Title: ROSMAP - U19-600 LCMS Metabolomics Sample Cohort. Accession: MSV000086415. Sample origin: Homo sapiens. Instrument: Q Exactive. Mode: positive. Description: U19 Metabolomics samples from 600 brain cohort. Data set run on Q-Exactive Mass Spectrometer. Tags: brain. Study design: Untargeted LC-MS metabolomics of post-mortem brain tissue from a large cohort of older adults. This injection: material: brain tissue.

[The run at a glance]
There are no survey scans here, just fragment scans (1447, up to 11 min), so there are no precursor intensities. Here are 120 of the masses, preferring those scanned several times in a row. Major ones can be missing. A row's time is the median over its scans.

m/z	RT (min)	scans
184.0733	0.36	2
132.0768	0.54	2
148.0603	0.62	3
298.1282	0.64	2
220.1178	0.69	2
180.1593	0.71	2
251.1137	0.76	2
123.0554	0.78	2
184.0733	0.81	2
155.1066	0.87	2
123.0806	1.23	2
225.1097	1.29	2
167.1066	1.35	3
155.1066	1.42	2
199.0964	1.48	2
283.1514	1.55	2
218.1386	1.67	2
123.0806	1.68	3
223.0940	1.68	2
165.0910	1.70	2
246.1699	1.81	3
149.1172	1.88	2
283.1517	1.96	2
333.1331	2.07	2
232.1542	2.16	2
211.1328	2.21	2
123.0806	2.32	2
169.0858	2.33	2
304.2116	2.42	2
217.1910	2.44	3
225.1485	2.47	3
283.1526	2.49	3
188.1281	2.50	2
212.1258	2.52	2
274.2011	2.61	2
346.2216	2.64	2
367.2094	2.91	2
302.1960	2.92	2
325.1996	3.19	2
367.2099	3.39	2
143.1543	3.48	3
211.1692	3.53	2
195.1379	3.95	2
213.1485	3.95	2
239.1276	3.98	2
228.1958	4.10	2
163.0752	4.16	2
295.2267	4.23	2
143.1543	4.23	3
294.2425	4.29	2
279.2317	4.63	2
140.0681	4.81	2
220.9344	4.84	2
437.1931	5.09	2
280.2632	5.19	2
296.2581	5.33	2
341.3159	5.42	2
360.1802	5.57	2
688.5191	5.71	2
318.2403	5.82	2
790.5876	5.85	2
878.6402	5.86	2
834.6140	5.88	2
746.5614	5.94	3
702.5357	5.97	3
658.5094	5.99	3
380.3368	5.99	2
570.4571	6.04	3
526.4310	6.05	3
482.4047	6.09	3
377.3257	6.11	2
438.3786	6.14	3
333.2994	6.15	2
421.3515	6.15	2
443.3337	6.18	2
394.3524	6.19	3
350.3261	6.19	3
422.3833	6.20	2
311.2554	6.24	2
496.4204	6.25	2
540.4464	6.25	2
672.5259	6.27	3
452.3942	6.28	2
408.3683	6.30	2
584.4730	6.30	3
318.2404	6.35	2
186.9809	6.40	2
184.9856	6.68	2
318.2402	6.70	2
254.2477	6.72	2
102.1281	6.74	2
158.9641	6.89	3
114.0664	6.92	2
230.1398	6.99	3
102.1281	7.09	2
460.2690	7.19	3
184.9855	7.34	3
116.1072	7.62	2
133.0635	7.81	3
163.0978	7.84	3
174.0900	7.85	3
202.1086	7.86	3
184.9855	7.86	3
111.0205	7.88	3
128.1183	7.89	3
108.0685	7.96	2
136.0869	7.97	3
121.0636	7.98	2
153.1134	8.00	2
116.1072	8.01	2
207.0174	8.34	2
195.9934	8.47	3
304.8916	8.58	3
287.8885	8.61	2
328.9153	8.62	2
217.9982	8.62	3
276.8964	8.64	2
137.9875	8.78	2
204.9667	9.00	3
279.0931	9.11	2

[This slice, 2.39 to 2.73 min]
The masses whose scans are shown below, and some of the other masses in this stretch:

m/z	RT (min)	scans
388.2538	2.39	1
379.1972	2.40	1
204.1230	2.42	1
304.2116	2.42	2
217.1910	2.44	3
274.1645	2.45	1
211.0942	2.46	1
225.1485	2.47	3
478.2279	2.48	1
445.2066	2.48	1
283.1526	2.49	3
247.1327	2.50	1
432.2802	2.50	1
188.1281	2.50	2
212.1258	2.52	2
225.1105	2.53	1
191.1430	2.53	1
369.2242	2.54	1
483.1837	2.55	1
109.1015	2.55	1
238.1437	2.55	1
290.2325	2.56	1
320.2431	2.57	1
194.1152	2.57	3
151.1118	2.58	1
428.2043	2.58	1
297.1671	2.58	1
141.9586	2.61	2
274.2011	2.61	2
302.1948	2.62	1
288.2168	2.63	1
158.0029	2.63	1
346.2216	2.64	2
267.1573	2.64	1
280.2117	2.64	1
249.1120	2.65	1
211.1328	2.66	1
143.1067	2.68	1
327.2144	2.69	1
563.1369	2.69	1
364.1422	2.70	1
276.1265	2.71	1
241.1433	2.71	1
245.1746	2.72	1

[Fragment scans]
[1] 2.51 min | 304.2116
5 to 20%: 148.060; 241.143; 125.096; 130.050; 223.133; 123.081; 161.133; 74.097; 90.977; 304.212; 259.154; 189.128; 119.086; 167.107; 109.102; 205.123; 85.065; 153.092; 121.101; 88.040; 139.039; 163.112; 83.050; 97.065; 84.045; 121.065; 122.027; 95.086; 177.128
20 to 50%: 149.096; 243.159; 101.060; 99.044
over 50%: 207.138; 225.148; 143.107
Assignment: C15H30NO5+; most likely C15H26O5 as [M+NH4]+. No structure assigned.
Assigned peaks:
- 83.050 = C5H7O+
- 85.065 = C5H9O+
- 95.086 = C7H11+
- 97.065 = C6H9O+
- 99.044 = C5H7O2+
- 101.060 = C5H9O2+
- 109.102 = C8H13+ (loss of C7H17NO5)
- 119.086 = C9H11+
- 121.065 = C8H9O+
- 121.101 = C9H13+
- 123.081 = C8H11O+
- 125.096 = C8H13O+ (loss of C7H17NO4)
- 139.039 = C7H7O3+
- 143.107 = C8H15O2+ (loss of C7H15NO3)
- 149.096 = C10H13O+
- 153.092 = C9H13O2+
- 161.133 = C12H17+
- 163.112 = C11H15O+
- 167.107 = C10H15O2+
- 177.128 = C12H17O+
- 189.128 = C13H17O+
- 205.123 = C13H17O2+
- 207.138 = C13H19O2+
- 223.133 = C13H19O3+
- 225.148 = C13H21O3+
- 241.143 = C13H21O4+
- 243.159 = C13H23O4+ (loss of C2H7NO)
- 259.154 = C13H23O5+ (loss of C2H7N)
- 304.212 = C15H30NO5+ (precursor)

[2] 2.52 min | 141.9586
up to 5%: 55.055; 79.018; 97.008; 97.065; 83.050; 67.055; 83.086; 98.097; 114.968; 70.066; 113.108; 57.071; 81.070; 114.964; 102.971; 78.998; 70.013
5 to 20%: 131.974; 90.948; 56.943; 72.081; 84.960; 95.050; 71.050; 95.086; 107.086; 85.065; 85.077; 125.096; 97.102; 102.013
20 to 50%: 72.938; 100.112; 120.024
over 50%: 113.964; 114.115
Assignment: Likely inorganic or metal-containing ion.

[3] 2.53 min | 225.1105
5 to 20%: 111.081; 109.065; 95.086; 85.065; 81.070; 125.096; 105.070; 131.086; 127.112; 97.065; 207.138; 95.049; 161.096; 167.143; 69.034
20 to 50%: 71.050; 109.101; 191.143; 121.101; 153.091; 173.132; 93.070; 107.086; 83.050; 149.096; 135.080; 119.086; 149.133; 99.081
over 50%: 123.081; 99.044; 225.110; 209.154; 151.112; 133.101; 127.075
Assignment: Ion formula probably C10H18NaO4+. This spectrum alone may not be enough to confirm it.
Assigned peaks:
- 69.034 = C4H5O+ (loss of C6H13NaO3)
- 71.050 = C4H7O+ (loss of C6H11NaO3)
- 81.070 = C6H9+ (loss of C4H9NaO4)
- 83.050 = C5H7O+ (loss of C5H11NaO3)
- 85.065 = C5H9O+ (loss of C5H9NaO3)
- 93.070 = C7H9+
- 95.049 = C6H7O+
- 95.086 = C7H11+ (loss of C3H7NaO4)
- 97.065 = C6H9O+ (loss of C4H9NaO3)
- 99.044 = C5H7O2+ (loss of C5H11NaO2)
- 99.081 = C6H11O+ (loss of C4H7NaO3)
- 105.070 = C8H9+
- 107.086 = C8H11+
- 109.065 = C7H9O+
- 109.101 = C8H13+ (loss of C2H5NaO4)
- 111.081 = C7H11O+ (loss of C3H7NaO3)
- 119.086 = C9H11+
- 121.101 = C9H13+
- 123.081 = C8H11O+
- 125.096 = C8H13O+ (loss of C2H5NaO3)
- 127.075 = C7H11O2+ (loss of C3H7NaO2)
- 127.112 = C8H15O+ (loss of C2H3NaO3)
- 131.086 = C10H11+
- 133.101 = C10H13+
- 135.080 = C9H11O+
- 149.096 = C10H13O+
- 151.112 = C10H15O+
- 153.091 = C9H13O2+
- 225.110 = C10H18NaO4+ (precursor)

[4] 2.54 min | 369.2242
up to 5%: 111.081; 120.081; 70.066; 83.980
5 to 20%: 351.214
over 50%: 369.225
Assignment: Precursor loses H2O to 351.214. Small ions: 120.081 C8H10N+, 111.081 C7H11O+. Commonly read as 120.081 (phenylalanine immonium), though other structures fit.

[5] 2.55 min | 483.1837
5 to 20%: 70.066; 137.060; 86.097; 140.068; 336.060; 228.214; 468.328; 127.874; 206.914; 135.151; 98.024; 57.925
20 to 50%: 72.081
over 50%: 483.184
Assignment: Small ions: 98.024 C4H4NO2+, 86.097 C5H12N+. Commonly read as 86.097 (leucine or isoleucine immonium), though other structures fit.

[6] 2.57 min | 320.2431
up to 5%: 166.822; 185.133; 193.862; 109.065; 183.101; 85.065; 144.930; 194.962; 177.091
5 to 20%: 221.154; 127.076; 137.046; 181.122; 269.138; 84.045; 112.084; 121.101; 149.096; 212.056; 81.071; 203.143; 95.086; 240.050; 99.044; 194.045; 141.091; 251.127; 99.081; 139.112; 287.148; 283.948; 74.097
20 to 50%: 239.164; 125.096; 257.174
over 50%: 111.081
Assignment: C16H34NO5+; most likely C16H30O5 as [M+NH4]+. No structure assigned.
Assigned peaks:
- 81.071 = C6H9+
- 85.065 = C5H9O+
- 95.086 = C7H11+
- 99.044 = C5H7O2+
- 99.081 = C6H11O+
- 109.065 = C7H9O+
- 111.081 = C7H11O+
- 121.101 = C9H13+
- 125.096 = C8H13O+
- 127.076 = C7H11O2+
- 139.112 = C9H15O+
- 141.091 = C8H13O2+
- 149.096 = C10H13O+
- 203.143 = C14H19O+
- 221.154 = C14H21O2+
- 257.174 = C14H25O4+

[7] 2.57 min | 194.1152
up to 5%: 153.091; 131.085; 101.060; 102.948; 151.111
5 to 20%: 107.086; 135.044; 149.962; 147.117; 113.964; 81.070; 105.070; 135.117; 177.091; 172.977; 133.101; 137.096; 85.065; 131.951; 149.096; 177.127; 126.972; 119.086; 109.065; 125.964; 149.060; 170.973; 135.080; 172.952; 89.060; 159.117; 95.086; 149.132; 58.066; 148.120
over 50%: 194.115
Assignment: Small ions: 101.060 C5H9O2+, 95.086 C7H11+, 89.060 C4H9O2+, 85.065 C5H9O+, 81.070 C6H9+. Commonly read as 89.060 (polyethylene glycol unit), though other structures fit.

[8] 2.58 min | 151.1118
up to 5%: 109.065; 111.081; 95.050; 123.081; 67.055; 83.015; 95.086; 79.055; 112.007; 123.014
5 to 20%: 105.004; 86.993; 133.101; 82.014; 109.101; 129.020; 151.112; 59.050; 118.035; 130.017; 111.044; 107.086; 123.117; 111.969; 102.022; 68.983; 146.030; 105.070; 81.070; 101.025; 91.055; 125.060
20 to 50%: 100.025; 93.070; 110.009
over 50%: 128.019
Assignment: Ion formula C10H15O+; adduct and structure open. Some main peaks are unassigned, so the spectrum may be mixed.

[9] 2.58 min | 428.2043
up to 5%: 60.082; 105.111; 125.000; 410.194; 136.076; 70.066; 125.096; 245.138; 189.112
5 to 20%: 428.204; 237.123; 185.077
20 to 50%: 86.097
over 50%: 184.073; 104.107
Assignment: Probably LPC 9:1;O2, C17H34NO9P, as [M+H]+.
Assigned peaks:
- 60.082 = C3H10N+
- 86.097 = C5H12N+
- 104.107 = C5H14NO+
- 125.000 = C2H6O4P+
- 184.073 = C5H15NO4P+
- 428.204 = C17H35NO9P+ (precursor)

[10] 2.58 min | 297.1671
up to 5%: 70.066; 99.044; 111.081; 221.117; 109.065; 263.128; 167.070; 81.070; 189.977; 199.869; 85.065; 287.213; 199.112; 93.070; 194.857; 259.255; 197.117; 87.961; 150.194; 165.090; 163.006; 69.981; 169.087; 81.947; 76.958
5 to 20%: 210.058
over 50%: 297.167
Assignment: Small ions: 111.081 C7H11O+, 99.044 C5H7O2+, 93.070 C7H9+, 85.065 C5H9O+, 81.070 C6H9+, 70.066 C4H8N+. Commonly read as 70.066 (proline immonium), though other structures fit.

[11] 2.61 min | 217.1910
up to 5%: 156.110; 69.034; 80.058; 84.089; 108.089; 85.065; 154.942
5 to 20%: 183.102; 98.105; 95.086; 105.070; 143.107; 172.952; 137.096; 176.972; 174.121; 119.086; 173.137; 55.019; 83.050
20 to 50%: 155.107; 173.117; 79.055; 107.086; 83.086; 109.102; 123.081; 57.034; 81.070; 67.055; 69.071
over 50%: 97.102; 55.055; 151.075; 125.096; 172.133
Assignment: Ion formula probably C11H25N2O2+. This ion alone may not settle the call.
Assigned peaks:
- 55.019 = C3H3O+
- 55.055 = C4H7+ (loss of C7H18N2O2)
- 57.034 = C3H5O+ (loss of C8H20N2O)
- 67.055 = C5H7+
- 69.034 = C4H5O+
- 69.071 = C5H9+ (loss of C6H16N2O2)
- 79.055 = C6H7+
- 81.070 = C6H9+
- 83.050 = C5H7O+
- 83.086 = C6H11+ (loss of C5H14N2O2)
- 95.086 = C7H11+
- 97.102 = C7H13+ (loss of C4H12N2O2)
- 105.070 = C8H9+
- 107.086 = C8H11+
- 109.102 = C8H13+
- 119.086 = C9H11+
- 125.096 = C8H13O+
- 143.107 = C8H15O2+ (loss of C3H10N2)
- 172.133 = C9H18NO2+ (loss of C2H7N)

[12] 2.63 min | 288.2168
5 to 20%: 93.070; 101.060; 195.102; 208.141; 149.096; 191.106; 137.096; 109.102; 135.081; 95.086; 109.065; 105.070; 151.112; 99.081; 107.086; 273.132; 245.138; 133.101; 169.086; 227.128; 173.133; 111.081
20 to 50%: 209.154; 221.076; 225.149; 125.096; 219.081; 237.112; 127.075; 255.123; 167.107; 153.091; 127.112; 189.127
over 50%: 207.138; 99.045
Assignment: C15H30NO4+; most likely C15H26O4 as [M+NH4]+. No structure assigned.
Assigned peaks:
- 93.070 = C7H9+
- 95.086 = C7H11+ (loss of C8H19NO4)
- 99.045 = C5H7O2+ (loss of C10H23NO2)
- 99.081 = C6H11O+ (loss of C9H19NO3)
- 101.060 = C5H9O2+ (loss of C10H21NO2)
- 105.070 = C8H9+
- 107.086 = C8H11+
- 109.065 = C7H9O+
- 109.102 = C8H13+ (loss of C7H17NO4)
- 111.081 = C7H11O+ (loss of C8H19NO3)
- 125.096 = C8H13O+ (loss of C7H17NO3)
- 127.075 = C7H11O2+ (loss of C8H19NO2)
- 127.112 = C8H15O+ (loss of C7H15NO3)
- 133.101 = C10H13+
- 135.081 = C9H11O+
- 137.096 = C9H13O+
- 149.096 = C10H13O+
- 151.112 = C10H15O+
- 153.091 = C9H13O2+
- 173.133 = C13H17+
- 189.127 = C13H17O+
- 207.138 = C13H19O2+
- 209.154 = C13H21O2+
- 225.149 = C13H21O3+

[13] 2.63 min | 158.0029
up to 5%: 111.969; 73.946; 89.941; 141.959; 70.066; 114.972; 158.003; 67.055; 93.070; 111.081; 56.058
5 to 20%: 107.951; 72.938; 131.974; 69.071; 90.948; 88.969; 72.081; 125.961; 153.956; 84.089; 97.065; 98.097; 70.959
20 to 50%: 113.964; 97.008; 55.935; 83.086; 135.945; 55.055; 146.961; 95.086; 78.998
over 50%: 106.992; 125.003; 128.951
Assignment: Likely iron adduct ion: FeC5H10O2+.

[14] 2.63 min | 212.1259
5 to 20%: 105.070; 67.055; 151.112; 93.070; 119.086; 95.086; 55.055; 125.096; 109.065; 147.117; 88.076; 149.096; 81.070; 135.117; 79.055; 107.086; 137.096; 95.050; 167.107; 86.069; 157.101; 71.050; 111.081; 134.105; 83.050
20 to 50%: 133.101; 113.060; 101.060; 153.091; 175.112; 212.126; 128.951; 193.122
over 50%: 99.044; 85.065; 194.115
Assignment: Precursor loses H2O to 194.115. Small ions: 101.060 C5H9O2+, 88.076 C4H10NO+, 85.065 C5H9O+, 71.050 C4H7O+.

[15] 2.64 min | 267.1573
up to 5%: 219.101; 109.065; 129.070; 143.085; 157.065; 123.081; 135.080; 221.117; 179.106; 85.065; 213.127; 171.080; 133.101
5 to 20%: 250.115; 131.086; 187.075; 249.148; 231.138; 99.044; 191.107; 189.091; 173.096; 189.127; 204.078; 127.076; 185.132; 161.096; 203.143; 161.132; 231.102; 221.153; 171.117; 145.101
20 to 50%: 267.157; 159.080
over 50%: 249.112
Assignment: Ion formula probably C13H24NaO4+. This scan alone may not settle the call.

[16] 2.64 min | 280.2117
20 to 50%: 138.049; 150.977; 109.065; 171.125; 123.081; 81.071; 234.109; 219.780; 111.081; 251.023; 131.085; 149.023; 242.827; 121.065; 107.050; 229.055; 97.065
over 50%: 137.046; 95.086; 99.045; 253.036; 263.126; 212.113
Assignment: Ion formula probably C13H30NO5+. This ion alone may not settle the call.

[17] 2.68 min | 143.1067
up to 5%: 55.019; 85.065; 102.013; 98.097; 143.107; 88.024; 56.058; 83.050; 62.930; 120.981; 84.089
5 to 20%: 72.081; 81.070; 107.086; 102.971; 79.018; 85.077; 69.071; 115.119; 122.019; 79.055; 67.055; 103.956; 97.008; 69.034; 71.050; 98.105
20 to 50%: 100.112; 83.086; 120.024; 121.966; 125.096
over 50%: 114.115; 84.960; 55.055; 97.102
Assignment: C8H15O2+; most likely C8H14O2 as [M+H]+. No structure assigned. Some main peaks are unassigned, so the spectrum may be mixed.

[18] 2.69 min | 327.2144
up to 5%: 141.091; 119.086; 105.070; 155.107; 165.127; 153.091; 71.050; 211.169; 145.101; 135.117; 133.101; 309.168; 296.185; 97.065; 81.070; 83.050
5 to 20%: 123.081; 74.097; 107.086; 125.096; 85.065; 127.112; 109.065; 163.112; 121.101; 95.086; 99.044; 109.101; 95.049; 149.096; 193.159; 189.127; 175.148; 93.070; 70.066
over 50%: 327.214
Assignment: Small ions: 145.101 C11H13+, 135.117 C10H15+, 133.101 C10H13+, 127.112 C8H15O+, 125.096 C8H13O+, 123.081 C8H11O+, 121.101 C9H13+, 119.086 C9H11+, 109.101 C8H13+, 109.065 C7H9O+, 107.086 C8H11+, 105.070 C8H9+, 99.044 C5H7O2+, 97.065 C6H9O+, 95.086 C7H11+, 95.049 C6H7O+, 93.070 C7H9+, 85.065 C5H9O+, 83.050 C5H7O+, 81.070 C6H9+, 74.097 C4H12N+, 71.050 C4H7O+.

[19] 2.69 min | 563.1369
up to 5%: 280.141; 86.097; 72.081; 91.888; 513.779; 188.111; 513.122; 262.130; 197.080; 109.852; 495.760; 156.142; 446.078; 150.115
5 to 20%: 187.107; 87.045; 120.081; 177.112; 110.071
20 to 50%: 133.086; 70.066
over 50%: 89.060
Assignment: Small ions: 133.086 C6H13O3+, 120.081 C8H10N+, 110.071 C5H8N3+, 89.060 C4H9O2+, 87.045 C4H7O2+, 70.066 C4H8N+. Commonly read as 133.086 (polyethylene glycol unit), 89.060 (polyethylene glycol unit), 70.066 (proline immonium), though other structures fit.

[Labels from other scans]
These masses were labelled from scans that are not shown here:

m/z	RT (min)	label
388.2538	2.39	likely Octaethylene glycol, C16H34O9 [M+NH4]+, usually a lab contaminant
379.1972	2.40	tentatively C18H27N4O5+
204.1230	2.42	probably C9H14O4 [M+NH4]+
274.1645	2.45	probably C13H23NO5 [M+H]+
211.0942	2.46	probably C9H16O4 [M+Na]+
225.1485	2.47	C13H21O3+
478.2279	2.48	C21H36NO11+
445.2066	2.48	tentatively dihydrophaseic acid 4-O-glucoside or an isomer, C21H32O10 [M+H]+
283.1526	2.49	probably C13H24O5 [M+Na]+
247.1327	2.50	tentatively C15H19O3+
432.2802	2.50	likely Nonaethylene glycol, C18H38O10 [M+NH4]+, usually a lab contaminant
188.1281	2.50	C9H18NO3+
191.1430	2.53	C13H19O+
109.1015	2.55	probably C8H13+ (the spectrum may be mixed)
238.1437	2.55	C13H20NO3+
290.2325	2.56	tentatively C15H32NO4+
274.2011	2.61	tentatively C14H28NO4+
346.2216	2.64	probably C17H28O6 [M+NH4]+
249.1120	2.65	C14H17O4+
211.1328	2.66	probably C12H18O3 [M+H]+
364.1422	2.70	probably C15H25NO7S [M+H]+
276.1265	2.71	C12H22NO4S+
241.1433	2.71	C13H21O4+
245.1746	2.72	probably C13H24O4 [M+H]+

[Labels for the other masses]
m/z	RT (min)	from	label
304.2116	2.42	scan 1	probably C15H26O5 [M+NH4]+
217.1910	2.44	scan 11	tentatively C11H25N2O2+
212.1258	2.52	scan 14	unknown
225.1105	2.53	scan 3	tentatively C10H18NaO4+
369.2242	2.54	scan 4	unknown
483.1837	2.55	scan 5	unknown
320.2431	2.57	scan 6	probably C16H30O5 [M+NH4]+
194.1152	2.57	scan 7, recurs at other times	unknown (perhaps background, or a peak's tail)
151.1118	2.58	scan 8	probably C10H15O+ (the spectrum may be mixed)
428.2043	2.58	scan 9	likely LPC 9:1;O2, C17H34NO9P [M+H]+
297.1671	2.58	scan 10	unknown
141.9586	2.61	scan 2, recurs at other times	probably an inorganic or metal-containing ion (perhaps background, or a peak's tail)
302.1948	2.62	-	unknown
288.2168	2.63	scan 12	probably C15H26O4 [M+NH4]+
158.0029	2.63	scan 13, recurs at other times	probably an iron adduct ion (perhaps background, or a peak's tail)
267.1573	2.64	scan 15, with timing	probably [M+Na]+ of the molecule that gives 245.1746 (C13H24O4)
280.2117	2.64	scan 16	tentatively C13H30NO5+
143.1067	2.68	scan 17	probably C8H14O2 [M+H]+ (the spectrum may be mixed)
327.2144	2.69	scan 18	unknown
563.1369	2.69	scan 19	unknown

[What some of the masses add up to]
- At 2.72 min, 2 masses probably come from one molecule, C13H24O4: 245.1746 [M+H]+ and 267.1573 [M+Na]+.